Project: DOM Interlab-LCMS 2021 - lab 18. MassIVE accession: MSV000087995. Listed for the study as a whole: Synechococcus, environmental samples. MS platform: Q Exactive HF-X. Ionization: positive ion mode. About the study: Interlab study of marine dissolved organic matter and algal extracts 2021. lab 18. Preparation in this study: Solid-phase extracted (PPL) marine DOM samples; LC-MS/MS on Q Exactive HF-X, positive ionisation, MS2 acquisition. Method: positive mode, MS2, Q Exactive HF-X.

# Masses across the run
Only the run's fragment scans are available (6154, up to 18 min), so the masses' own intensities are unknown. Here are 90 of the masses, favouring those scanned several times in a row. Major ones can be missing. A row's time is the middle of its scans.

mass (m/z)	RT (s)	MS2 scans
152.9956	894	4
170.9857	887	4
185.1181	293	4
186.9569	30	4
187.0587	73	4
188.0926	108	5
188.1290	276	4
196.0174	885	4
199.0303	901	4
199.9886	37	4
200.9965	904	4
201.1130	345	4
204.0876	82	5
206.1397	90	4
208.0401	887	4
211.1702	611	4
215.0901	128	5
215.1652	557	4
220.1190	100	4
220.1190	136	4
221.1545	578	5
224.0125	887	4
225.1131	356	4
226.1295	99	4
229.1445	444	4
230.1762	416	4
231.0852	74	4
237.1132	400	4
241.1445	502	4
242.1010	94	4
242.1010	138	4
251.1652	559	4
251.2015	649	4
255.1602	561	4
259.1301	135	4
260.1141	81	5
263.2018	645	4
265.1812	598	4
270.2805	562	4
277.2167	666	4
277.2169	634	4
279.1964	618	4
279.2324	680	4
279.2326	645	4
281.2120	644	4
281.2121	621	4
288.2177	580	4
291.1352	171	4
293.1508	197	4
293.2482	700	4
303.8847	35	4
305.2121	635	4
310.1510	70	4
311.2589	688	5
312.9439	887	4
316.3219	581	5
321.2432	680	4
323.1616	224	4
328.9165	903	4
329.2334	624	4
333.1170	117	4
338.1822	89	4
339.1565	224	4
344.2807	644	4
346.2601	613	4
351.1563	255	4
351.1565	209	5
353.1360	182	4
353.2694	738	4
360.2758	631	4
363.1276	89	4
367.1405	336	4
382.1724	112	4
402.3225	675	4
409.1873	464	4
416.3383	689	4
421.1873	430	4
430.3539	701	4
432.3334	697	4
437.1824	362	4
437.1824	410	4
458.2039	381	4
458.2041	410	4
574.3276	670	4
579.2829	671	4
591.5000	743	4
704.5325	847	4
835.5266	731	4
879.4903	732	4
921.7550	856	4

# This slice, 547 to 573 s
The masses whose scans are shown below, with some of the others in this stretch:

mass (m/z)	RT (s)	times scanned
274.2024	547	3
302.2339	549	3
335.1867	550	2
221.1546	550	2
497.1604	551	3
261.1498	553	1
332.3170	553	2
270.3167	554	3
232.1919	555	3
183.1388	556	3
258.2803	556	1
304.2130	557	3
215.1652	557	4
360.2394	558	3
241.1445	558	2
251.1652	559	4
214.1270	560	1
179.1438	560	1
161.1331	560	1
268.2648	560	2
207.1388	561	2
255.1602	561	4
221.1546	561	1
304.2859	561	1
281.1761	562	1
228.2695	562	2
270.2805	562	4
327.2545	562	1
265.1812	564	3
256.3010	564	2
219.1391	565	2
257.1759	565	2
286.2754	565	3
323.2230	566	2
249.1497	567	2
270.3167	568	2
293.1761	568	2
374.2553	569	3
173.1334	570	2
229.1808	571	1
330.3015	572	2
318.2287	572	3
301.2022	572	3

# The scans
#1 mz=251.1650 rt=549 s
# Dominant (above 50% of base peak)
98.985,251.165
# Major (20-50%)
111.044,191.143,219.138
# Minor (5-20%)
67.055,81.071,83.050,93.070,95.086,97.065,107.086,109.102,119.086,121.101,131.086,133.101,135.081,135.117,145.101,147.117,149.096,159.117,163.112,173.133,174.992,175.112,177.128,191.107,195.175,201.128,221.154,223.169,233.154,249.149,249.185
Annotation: Likely formula C15H22O3 ([M+H]+, ion C15H23O3+). Estimated probability 0.87.
Peak assignments:
  251.165 = precursor
  233.154 = C15H21O2+ (H2O lost)
  223.169 = C14H23O2+ (CO lost)
  221.154 = C14H21O2+ (CH2O lost)
  219.138 = C14H19O2+ (CH4O lost)
  201.128 = C14H17O+
  195.175 = C13H23O+ (C2O2 lost)
  191.143 = C13H19O+ (C2H4O2 lost)
  191.107 = C12H15O2+ (C3H8O lost)
  177.128 = C12H17O+ (C3H6O2 lost)
  175.112 = C12H15O+ (C3H8O2 lost)
  173.133 = C13H17+ (C2H6O3 lost)
  163.112 = C11H15O+ (C4H8O2 lost)
  159.117 = C12H15+ (C3H8O3 lost)
  149.096 = C10H13O+ (C5H10O2 lost)
  147.117 = C11H15+ (C4H8O3 lost)
  145.101 = C11H13+ (C4H10O3 lost)
  135.117 = C10H15+ (C5H8O3 lost)
  135.081 = C9H11O+ (C6H12O2 lost)
  133.101 = C10H13+ (C5H10O3 lost)
  131.086 = C10H11+ (C5H12O3 lost)
  119.086 = C9H11+ (C6H12O3 lost)
  111.044 = C6H7O2+ (C9H16O lost)
  109.102 = C8H13+ (C7H10O3 lost)
  107.086 = C8H11+ (C7H12O3 lost)
  97.065 = C6H9O+ (C9H14O2 lost)
  95.086 = C7H11+ (C8H12O3 lost)
  93.070 = C7H9+ (C8H14O3 lost)
  83.050 = C5H7O+ (C10H16O2 lost)
  81.071 = C6H9+ (C9H14O3 lost)
  67.055 = C5H7+ (C10H16O3 lost)

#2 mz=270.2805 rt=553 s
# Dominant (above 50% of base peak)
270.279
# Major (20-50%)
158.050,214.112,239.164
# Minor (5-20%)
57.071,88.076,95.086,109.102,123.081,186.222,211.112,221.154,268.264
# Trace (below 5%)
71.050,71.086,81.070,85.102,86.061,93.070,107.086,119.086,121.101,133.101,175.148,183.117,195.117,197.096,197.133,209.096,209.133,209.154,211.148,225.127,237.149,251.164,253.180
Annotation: Tentative composition C17H36NO+.

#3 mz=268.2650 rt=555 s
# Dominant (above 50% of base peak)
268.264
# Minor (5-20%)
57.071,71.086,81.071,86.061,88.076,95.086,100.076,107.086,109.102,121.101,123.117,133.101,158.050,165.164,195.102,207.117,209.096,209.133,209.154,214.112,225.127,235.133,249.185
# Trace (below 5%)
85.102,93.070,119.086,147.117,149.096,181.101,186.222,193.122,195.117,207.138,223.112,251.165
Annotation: Tentative composition C17H34NO+. Estimated probability 0.87.
Peak assignments:
  268.264 = precursor
  186.222 = C12H28N+ (C5H6O lost)
  165.164 = C12H21+ (C5H13NO lost)
  147.117 = C11H15+
  133.101 = C10H13+
  123.117 = C9H15+ (C8H19NO lost)
  119.086 = C9H11+
  109.102 = C8H13+ (C9H21NO lost)
  107.086 = C8H11+
  100.076 = C5H10NO+ (C12H24 lost)
  95.086 = C7H11+ (C10H23NO lost)
  93.070 = C7H9+
  88.076 = C4H10NO+ (C13H24 lost)
  86.061 = C4H8NO+ (C13H26 lost)
  85.102 = C6H13+ (C11H21NO lost)
  81.071 = C6H9+ (C11H25NO lost)
  71.086 = C5H11+ (C12H23NO lost)
  57.071 = C4H9+

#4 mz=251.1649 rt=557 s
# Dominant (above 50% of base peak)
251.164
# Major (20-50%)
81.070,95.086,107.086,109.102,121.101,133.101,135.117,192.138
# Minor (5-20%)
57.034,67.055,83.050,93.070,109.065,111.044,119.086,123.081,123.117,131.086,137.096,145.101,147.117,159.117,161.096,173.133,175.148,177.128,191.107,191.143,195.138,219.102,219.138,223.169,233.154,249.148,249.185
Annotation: The ion is C15H23O3+. Estimated probability 1.00.
Peak assignments:
  251.164 = precursor
  233.154 = C15H21O2+ (H2O lost)
  223.169 = C14H23O2+ (CO lost)
  219.138 = C14H19O2+ (CH4O lost)
  195.138 = C12H19O2+ (C3H4O lost)
  191.143 = C13H19O+ (C2H4O2 lost)
  191.107 = C12H15O2+ (C3H8O lost)
  177.128 = C12H17O+ (C3H6O2 lost)
  175.148 = C13H19+ (C2H4O3 lost)
  173.133 = C13H17+ (C2H6O3 lost)
  161.096 = C11H13O+ (C4H10O2 lost)
  159.117 = C12H15+ (C3H8O3 lost)
  147.117 = C11H15+ (C4H8O3 lost)
  145.101 = C11H13+ (C4H10O3 lost)
  137.096 = C9H13O+ (C6H10O2 lost)
  135.117 = C10H15+ (C5H8O3 lost)
  133.101 = C10H13+ (C5H10O3 lost)
  131.086 = C10H11+ (C5H12O3 lost)
  123.117 = C9H15+ (C6H8O3 lost)
  123.081 = C8H11O+ (C7H12O2 lost)
  119.086 = C9H11+ (C6H12O3 lost)
  111.044 = C6H7O2+ (C9H16O lost)
  109.102 = C8H13+ (C7H10O3 lost)
  109.065 = C7H9O+ (C8H14O2 lost)
  107.086 = C8H11+ (C7H12O3 lost)
  95.086 = C7H11+ (C8H12O3 lost)
  93.070 = C7H9+ (C8H14O3 lost)
  83.050 = C5H7O+ (C10H16O2 lost)
  81.070 = C6H9+ (C9H14O3 lost)
  67.055 = C5H7+ (C10H16O3 lost)
  57.034 = C3H5O+ (C12H18O2 lost)

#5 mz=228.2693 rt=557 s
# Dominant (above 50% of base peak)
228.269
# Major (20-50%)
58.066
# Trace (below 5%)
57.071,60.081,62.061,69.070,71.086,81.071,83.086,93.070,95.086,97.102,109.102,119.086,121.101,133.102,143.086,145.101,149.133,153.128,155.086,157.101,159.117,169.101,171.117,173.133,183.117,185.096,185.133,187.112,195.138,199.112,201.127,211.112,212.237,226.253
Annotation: The ion is C15H34N+. Estimated probability 0.99.
Peak assignments:
  228.269 = precursor
  212.237 = C14H30N+ (CH4 lost)
  97.102 = C7H13+
  83.086 = C6H11+
  71.086 = C5H11+ (C10H23N lost)
  69.070 = C5H9+
  57.071 = C4H9+ (C11H25N lost)

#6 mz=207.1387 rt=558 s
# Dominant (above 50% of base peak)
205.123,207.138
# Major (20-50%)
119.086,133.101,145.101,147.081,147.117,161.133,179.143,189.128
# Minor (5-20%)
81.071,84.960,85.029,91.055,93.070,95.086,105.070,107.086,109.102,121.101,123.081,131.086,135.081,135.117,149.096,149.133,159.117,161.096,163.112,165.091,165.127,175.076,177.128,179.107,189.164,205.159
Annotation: The ion is C13H19O2+. Estimated probability 1.00.
Peak assignments:
  207.138 = precursor
  189.128 = C13H17O+ (H2O lost)
  179.143 = C12H19O+ (CO lost)
  179.107 = C11H15O2+ (C2H4 lost)
  177.128 = C12H17O+ (CH2O lost)
  165.127 = C11H17O+ (C2H2O lost)
  165.091 = C10H13O2+ (C3H6 lost)
  163.112 = C11H15O+ (C2H4O lost)
  161.133 = C12H17+ (CH2O2 lost)
  161.096 = C11H13O+ (C2H6O lost)
  159.117 = C12H15+ (CH4O2 lost)
  149.133 = C11H17+ (C2H2O2 lost)
  149.096 = C10H13O+ (C3H6O lost)
  147.117 = C11H15+ (C2H4O2 lost)
  147.081 = C10H11O+ (C3H8O lost)
  145.101 = C11H13+ (C2H6O2 lost)
  135.117 = C10H15+ (C3H4O2 lost)
  135.081 = C9H11O+ (C4H8O lost)
  133.101 = C10H13+ (C3H6O2 lost)
  131.086 = C10H11+ (C3H8O2 lost)
  123.081 = C8H11O+ (C5H8O lost)
  119.086 = C9H11+ (C4H8O2 lost)
  109.102 = C8H13+ (C5H6O2 lost)
  107.086 = C8H11+ (C5H8O2 lost)
  105.070 = C8H9+ (C5H10O2 lost)
  95.086 = C7H11+ (C6H8O2 lost)
  93.070 = C7H9+ (C6H10O2 lost)
  91.055 = C7H7+ (C6H12O2 lost)
  85.029 = C4H5O2+ (C9H14 lost)
  81.071 = C6H9+ (C7H10O2 lost)

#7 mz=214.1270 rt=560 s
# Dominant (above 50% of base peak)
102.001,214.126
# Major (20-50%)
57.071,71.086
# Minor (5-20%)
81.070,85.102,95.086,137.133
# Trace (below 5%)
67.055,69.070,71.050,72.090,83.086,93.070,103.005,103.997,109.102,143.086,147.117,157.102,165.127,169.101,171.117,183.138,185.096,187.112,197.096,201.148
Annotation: [M+H]+ of C11H19NOS: Octhilinone, CCCCCCCCn1sccc1=O. Estimated probability 0.93.
Ranked candidates for C11H19NOS [M+H]+:
  93% Octhilinone, CCCCCCCCn1sccc1=O
  7% none of these
Peak assignments:
  214.126 = precursor
  137.133 = C10H17+ (CH3NOS lost)
  102.001 = C3H4NOS+ (C8H16 lost)
  95.086 = C7H11+ (C4H9NOS lost)
  85.102 = C6H13+ (*CCCCCC)
  81.070 = C6H9+ (C5H11NOS lost)
  71.086 = C5H11+ (*CCCCC)
  57.071 = C4H9+ (*CCCC)

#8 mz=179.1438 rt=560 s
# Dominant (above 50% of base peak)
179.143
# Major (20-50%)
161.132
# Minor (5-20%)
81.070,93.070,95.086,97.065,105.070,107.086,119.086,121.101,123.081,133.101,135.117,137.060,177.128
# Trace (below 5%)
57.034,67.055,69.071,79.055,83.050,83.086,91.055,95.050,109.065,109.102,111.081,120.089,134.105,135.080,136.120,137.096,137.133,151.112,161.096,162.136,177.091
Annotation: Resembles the [M+H-2H2O]+ spectrum of 10-Hydroxydecanoic acid (O=C(O)CCCCCCCCCO, m/z 153.1274); the precursor differs by +C2H2. That gives C12H19O+. Probably C2H2 more (two carbons and a double bond); the site is not known. The formula is firmer than the structure.
Peak assignments:
  179.143 = precursor
  161.132 = C12H17+ (H2O lost)
  151.112 = C10H15O+ (C2H4 lost)
  137.133 = C10H17+ (C2H2O lost)
  137.096 = C9H13O+ (C3H6 lost)
  135.117 = C10H15+ (C2H4O lost)
  135.080 = C9H11O+ (C3H8 lost)
  133.101 = C10H13+ (C2H6O lost)
  123.081 = C8H11O+ (C4H8 lost)
  119.086 = C9H11+ (C3H8O lost)
  111.081 = C7H11O+ (C5H8 lost)
  109.102 = C8H13+ (C4H6O lost)
  109.065 = C7H9O+ (C5H10 lost)
  107.086 = C8H11+ (C4H8O lost)
  105.070 = C8H9+ (C4H10O lost)
  97.065 = C6H9O+ (C6H10 lost)
  95.086 = C7H11+ (C5H8O lost)
  95.050 = C6H7O+ (C6H12 lost)
  93.070 = C7H9+ (C5H10O lost)
  91.055 = C7H7+ (C5H12O lost)
  83.086 = C6H11+ (C6H8O lost)
  83.050 = C5H7O+ (C7H12 lost)
  81.070 = C6H9+ (C6H10O lost)
  79.055 = C6H7+ (C6H12O lost)
  69.071 = C5H9+ (C7H10O lost)
  67.055 = C5H7+ (C7H12O lost)
  57.034 = C3H5O+ (C9H14 lost)

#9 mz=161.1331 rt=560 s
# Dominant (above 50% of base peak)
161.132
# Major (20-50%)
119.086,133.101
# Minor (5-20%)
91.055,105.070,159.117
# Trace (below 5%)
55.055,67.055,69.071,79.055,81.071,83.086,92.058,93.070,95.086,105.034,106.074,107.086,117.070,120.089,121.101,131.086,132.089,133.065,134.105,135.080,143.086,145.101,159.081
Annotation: The ion is C12H17+. Estimated probability 0.99.
Peak assignments:
  161.132 = precursor
  133.101 = C10H13+ (C2H4 lost)
  131.086 = C10H11+ (C2H6 lost)
  119.086 = C9H11+ (C3H6 lost)
  117.070 = C9H9+ (C3H8 lost)
  107.086 = C8H11+ (C4H6 lost)
  105.070 = C8H9+ (C4H8 lost)
  95.086 = C7H11+ (C5H6 lost)
  93.070 = C7H9+ (C5H8 lost)
  91.055 = C7H7+ (C5H10 lost)
  81.071 = C6H9+ (C6H8 lost)
  79.055 = C6H7+ (C6H10 lost)
  69.071 = C5H9+ (C7H8 lost)
  67.055 = C5H7+ (C7H10 lost)

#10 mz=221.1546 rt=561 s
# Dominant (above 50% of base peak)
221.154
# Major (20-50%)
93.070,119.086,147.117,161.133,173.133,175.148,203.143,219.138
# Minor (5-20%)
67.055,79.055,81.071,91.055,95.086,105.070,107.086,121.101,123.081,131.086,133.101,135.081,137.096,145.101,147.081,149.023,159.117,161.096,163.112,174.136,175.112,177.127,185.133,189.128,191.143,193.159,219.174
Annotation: The ion is C14H21O2+. Estimated probability 1.00.
Peak assignments:
  221.154 = precursor
  203.143 = C14H19O+ (H2O lost)
  193.159 = C13H21O+ (CO lost)
  191.143 = C13H19O+ (CH2O lost)
  189.128 = C13H17O+ (CH4O lost)
  185.133 = C14H17+ (2 H2O lost)
  177.127 = C12H17O+ (C2H4O lost)
  175.148 = C13H19+ (CH2O2 lost)
  175.112 = C12H15O+ (C2H6O lost)
  173.133 = C13H17+ (CH4O2 lost)
  163.112 = C11H15O+ (C3H6O lost)
  161.133 = C12H17+ (C2H4O2 lost)
  161.096 = C11H13O+ (C3H8O lost)
  159.117 = C12H15+ (C2H6O2 lost)
  147.117 = C11H15+ (C3H6O2 lost)
  147.081 = C10H11O+ (C4H10O lost)
  145.101 = C11H13+ (C3H8O2 lost)
  137.096 = C9H13O+ (C5H8O lost)
  135.081 = C9H11O+ (C5H10O lost)
  133.101 = C10H13+ (C4H8O2 lost)
  131.086 = C10H11+ (C4H10O2 lost)
  123.081 = C8H11O+ (C6H10O lost)
  119.086 = C9H11+ (C5H10O2 lost)
  107.086 = C8H11+ (C6H10O2 lost)
  105.070 = C8H9+ (C6H12O2 lost)
  95.086 = C7H11+ (C7H10O2 lost)
  93.070 = C7H9+ (C7H12O2 lost)
  91.055 = C7H7+ (C7H14O2 lost)
  81.071 = C6H9+ (C8H12O2 lost)
  79.055 = C6H7+ (C8H14O2 lost)
  67.055 = C5H7+ (C9H14O2 lost)

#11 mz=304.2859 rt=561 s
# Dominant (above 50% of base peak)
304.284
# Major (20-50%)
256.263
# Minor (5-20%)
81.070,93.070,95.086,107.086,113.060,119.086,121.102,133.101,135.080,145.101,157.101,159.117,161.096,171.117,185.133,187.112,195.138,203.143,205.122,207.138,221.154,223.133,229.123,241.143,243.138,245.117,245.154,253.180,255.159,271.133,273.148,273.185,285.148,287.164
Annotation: The ion is C17H38NO3+. This ion alone may not settle the call.

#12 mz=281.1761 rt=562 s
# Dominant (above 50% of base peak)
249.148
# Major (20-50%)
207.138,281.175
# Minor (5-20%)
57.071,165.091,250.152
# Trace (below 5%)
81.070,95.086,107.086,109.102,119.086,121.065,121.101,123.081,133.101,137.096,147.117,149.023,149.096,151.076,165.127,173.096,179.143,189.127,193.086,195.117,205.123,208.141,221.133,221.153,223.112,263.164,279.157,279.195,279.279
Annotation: The ion is C16H25O4+. Estimated probability 1.00.
Peak assignments:
  281.175 = precursor
  249.148 = C15H21O3+ (CH4O lost)
  207.138 = C13H19O2+ (C3H6O2 lost)
  165.091 = C10H13O2+ (C6H12O2 lost)
  57.071 = C4H9+

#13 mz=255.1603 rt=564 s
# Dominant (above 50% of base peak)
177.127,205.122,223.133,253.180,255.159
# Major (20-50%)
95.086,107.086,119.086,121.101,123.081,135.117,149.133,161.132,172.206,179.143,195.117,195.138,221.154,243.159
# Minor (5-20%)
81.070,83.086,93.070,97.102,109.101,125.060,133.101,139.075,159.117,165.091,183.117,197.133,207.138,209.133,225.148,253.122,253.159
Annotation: The ion is C14H23O4+. May be an in-source fragment. Estimated probability 0.92.
Peak assignments:
  255.159 = precursor
  225.148 = C13H21O3+ (CH2O lost)
  223.133 = C13H19O3+ (CH4O lost)
  207.138 = C13H19O2+ (CH4O2 lost)
  205.122 = C13H17O2+
  195.138 = C12H19O2+ (C2H4O2 lost)
  183.117 = C14H15+
  179.143 = C12H19O+ (C2H4O3 lost)
  177.127 = C12H17O+ (C2H6O3 lost)
  165.091 = C10H13O2+ (C4H10O2 lost)
  161.132 = C12H17+ (C2H6O4 lost)
  159.117 = C12H15+
  149.133 = C11H17+ (C3H6O4 lost)
  139.075 = C8H11O2+ (C6H12O2 lost)
  135.117 = C10H15+ (C4H8O4 lost)
  133.101 = C10H13+ (C4H10O4 lost)
  125.060 = C7H9O2+ (C7H14O2 lost)
  123.081 = C8H11O+ (C6H12O3 lost)
  119.086 = C9H11+ (C5H12O4 lost)
  109.101 = C8H13+ (C6H10O4 lost)
  107.086 = C8H11+ (C6H12O4 lost)
  97.102 = C7H13+ (C7H10O4 lost)
  95.086 = C7H11+ (C7H12O4 lost)
  93.070 = C7H9+ (C7H14O4 lost)
  83.086 = C6H11+ (C8H12O4 lost)
  81.070 = C6H9+ (C8H14O4 lost)

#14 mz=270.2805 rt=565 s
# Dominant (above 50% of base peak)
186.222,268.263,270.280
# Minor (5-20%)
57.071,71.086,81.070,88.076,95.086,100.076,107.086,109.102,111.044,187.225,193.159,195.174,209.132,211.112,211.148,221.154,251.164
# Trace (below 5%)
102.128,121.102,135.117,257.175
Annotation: The ion is C17H36NO+.

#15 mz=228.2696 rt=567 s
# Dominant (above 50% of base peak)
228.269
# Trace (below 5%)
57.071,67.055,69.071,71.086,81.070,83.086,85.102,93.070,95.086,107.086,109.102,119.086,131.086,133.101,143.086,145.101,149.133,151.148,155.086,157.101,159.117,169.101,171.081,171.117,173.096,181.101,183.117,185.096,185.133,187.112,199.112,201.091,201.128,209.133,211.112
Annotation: The ion is C15H34N+.

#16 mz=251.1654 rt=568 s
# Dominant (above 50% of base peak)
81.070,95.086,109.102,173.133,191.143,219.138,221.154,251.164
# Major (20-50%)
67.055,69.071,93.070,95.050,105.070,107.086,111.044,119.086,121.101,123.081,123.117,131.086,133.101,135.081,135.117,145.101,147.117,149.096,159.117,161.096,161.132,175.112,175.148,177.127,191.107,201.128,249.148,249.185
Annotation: The ion is C15H23O3+. Estimated probability 1.00.
Peak assignments:
  251.164 = precursor
  221.154 = C14H21O2+ (CH2O lost)
  219.138 = C14H19O2+ (CH4O lost)
  201.128 = C14H17O+
  191.143 = C13H19O+ (C2H4O2 lost)
  191.107 = C12H15O2+ (C3H8O lost)
  177.127 = C12H17O+ (C3H6O2 lost)
  175.148 = C13H19+ (C2H4O3 lost)
  175.112 = C12H15O+ (C3H8O2 lost)
  173.133 = C13H17+ (C2H6O3 lost)
  161.132 = C12H17+ (C3H6O3 lost)
  161.096 = C11H13O+ (C4H10O2 lost)
  159.117 = C12H15+ (C3H8O3 lost)
  149.096 = C10H13O+ (C5H10O2 lost)
  147.117 = C11H15+ (C4H8O3 lost)
  145.101 = C11H13+ (C4H10O3 lost)
  135.117 = C10H15+ (C5H8O3 lost)
  135.081 = C9H11O+ (C6H12O2 lost)
  133.101 = C10H13+ (C5H10O3 lost)
  131.086 = C10H11+ (C5H12O3 lost)
  123.117 = C9H15+ (C6H8O3 lost)
  123.081 = C8H11O+ (C7H12O2 lost)
  119.086 = C9H11+ (C6H12O3 lost)
  111.044 = C6H7O2+ (C9H16O lost)
  109.102 = C8H13+ (C7H10O3 lost)
  107.086 = C8H11+ (C7H12O3 lost)
  105.070 = C8H9+ (C7H14O3 lost)
  95.086 = C7H11+ (C8H12O3 lost)
  95.050 = C6H7O+ (C9H16O2 lost)
  93.070 = C7H9+ (C8H14O3 lost)
  81.070 = C6H9+ (C9H14O3 lost)
  69.071 = C5H9+ (C10H14O3 lost)
  67.055 = C5H7+ (C10H16O3 lost)

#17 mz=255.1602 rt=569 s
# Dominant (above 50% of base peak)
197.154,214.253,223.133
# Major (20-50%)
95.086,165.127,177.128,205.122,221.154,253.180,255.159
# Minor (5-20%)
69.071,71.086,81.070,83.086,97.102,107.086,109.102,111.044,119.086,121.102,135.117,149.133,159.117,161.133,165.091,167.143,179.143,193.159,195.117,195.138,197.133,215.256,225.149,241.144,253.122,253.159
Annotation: Likely formula C14H22O4 ([M+H]+, ion C14H23O4+). Estimated probability 0.86.
Peak assignments:
  255.159 = precursor
  241.144 = C13H21O4+ (CH2 lost)
  225.149 = C13H21O3+ (CH2O lost)
  223.133 = C13H19O3+ (CH4O lost)
  205.122 = C13H17O2+
  197.154 = C12H21O2+ (C2H2O2 lost)
  195.138 = C12H19O2+ (C2H4O2 lost)
  193.159 = C13H21O+ (CH2O3 lost)
  179.143 = C12H19O+ (C2H4O3 lost)
  177.128 = C12H17O+ (C2H6O3 lost)
  167.143 = C11H19O+ (C3H4O3 lost)
  165.127 = C11H17O+ (C3H6O3 lost)
  165.091 = C10H13O2+ (C4H10O2 lost)
  161.133 = C12H17+ (C2H6O4 lost)
  159.117 = C12H15+
  149.133 = C11H17+ (C3H6O4 lost)
  135.117 = C10H15+ (C4H8O4 lost)
  119.086 = C9H11+ (C5H12O4 lost)
  111.044 = C6H7O2+ (C8H16O2 lost)
  109.102 = C8H13+ (C6H10O4 lost)
  107.086 = C8H11+ (C6H12O4 lost)
  97.102 = C7H13+ (C7H10O4 lost)
  95.086 = C7H11+ (C7H12O4 lost)
  83.086 = C6H11+ (C8H12O4 lost)
  81.070 = C6H9+ (C8H14O4 lost)
  71.086 = C5H11+ (C9H12O4 lost)
  69.071 = C5H9+ (C9H14O4 lost)

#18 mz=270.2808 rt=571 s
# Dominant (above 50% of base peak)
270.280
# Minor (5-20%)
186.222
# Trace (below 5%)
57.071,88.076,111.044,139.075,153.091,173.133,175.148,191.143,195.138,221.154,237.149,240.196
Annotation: Tentative composition C17H36NO+. This scan alone may not settle the call.

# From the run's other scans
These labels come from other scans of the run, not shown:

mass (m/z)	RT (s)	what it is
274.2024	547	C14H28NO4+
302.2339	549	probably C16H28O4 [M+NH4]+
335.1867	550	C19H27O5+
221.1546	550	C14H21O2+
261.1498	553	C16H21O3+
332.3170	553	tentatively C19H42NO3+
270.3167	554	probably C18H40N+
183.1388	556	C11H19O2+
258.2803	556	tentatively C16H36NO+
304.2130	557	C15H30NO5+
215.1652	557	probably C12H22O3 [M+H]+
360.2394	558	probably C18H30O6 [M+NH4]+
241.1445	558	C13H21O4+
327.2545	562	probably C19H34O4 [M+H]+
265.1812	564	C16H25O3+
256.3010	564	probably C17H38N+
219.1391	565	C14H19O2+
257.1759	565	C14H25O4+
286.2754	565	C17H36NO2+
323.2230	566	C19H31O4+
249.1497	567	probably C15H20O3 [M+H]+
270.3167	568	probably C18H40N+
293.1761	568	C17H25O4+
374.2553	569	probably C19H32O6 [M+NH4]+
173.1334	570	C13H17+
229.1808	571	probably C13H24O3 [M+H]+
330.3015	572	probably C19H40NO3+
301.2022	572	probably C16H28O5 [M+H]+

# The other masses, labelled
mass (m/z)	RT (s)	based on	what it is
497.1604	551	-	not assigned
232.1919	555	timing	probably [M+NH4]+ of the molecule that gives 215.1652 (C12H22O3)
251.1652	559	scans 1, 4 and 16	probably C15H22O3 [M+H]+
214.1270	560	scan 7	Octhilinone, C11H19NOS [M+H]+, usually a lab contaminant
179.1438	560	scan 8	C12H19O+
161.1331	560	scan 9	C12H17+
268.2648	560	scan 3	tentatively C17H34NO+
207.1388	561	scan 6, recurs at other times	C13H19O2+ (perhaps background, or a peak's tail)
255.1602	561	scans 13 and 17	probably C14H22O4 [M+H]+
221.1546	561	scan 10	C14H21O2+
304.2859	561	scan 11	probably C17H38NO3+
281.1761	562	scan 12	C16H25O4+
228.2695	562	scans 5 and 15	C15H34N+
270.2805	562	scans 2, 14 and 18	tentatively C17H36NO+
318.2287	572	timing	probably [M+NH4]+ of the molecule that gives 301.2022 (C16H28O5)

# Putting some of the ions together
- At 557 s, 2 masses probably come from one molecule, C12H22O3: 215.1652 [M+H]+ and 232.1919 [M+NH4]+.
- At 572 s, 2 masses probably come from one molecule, C16H28O5: 301.2022 [M+H]+ and 318.2287 [M+NH4]+.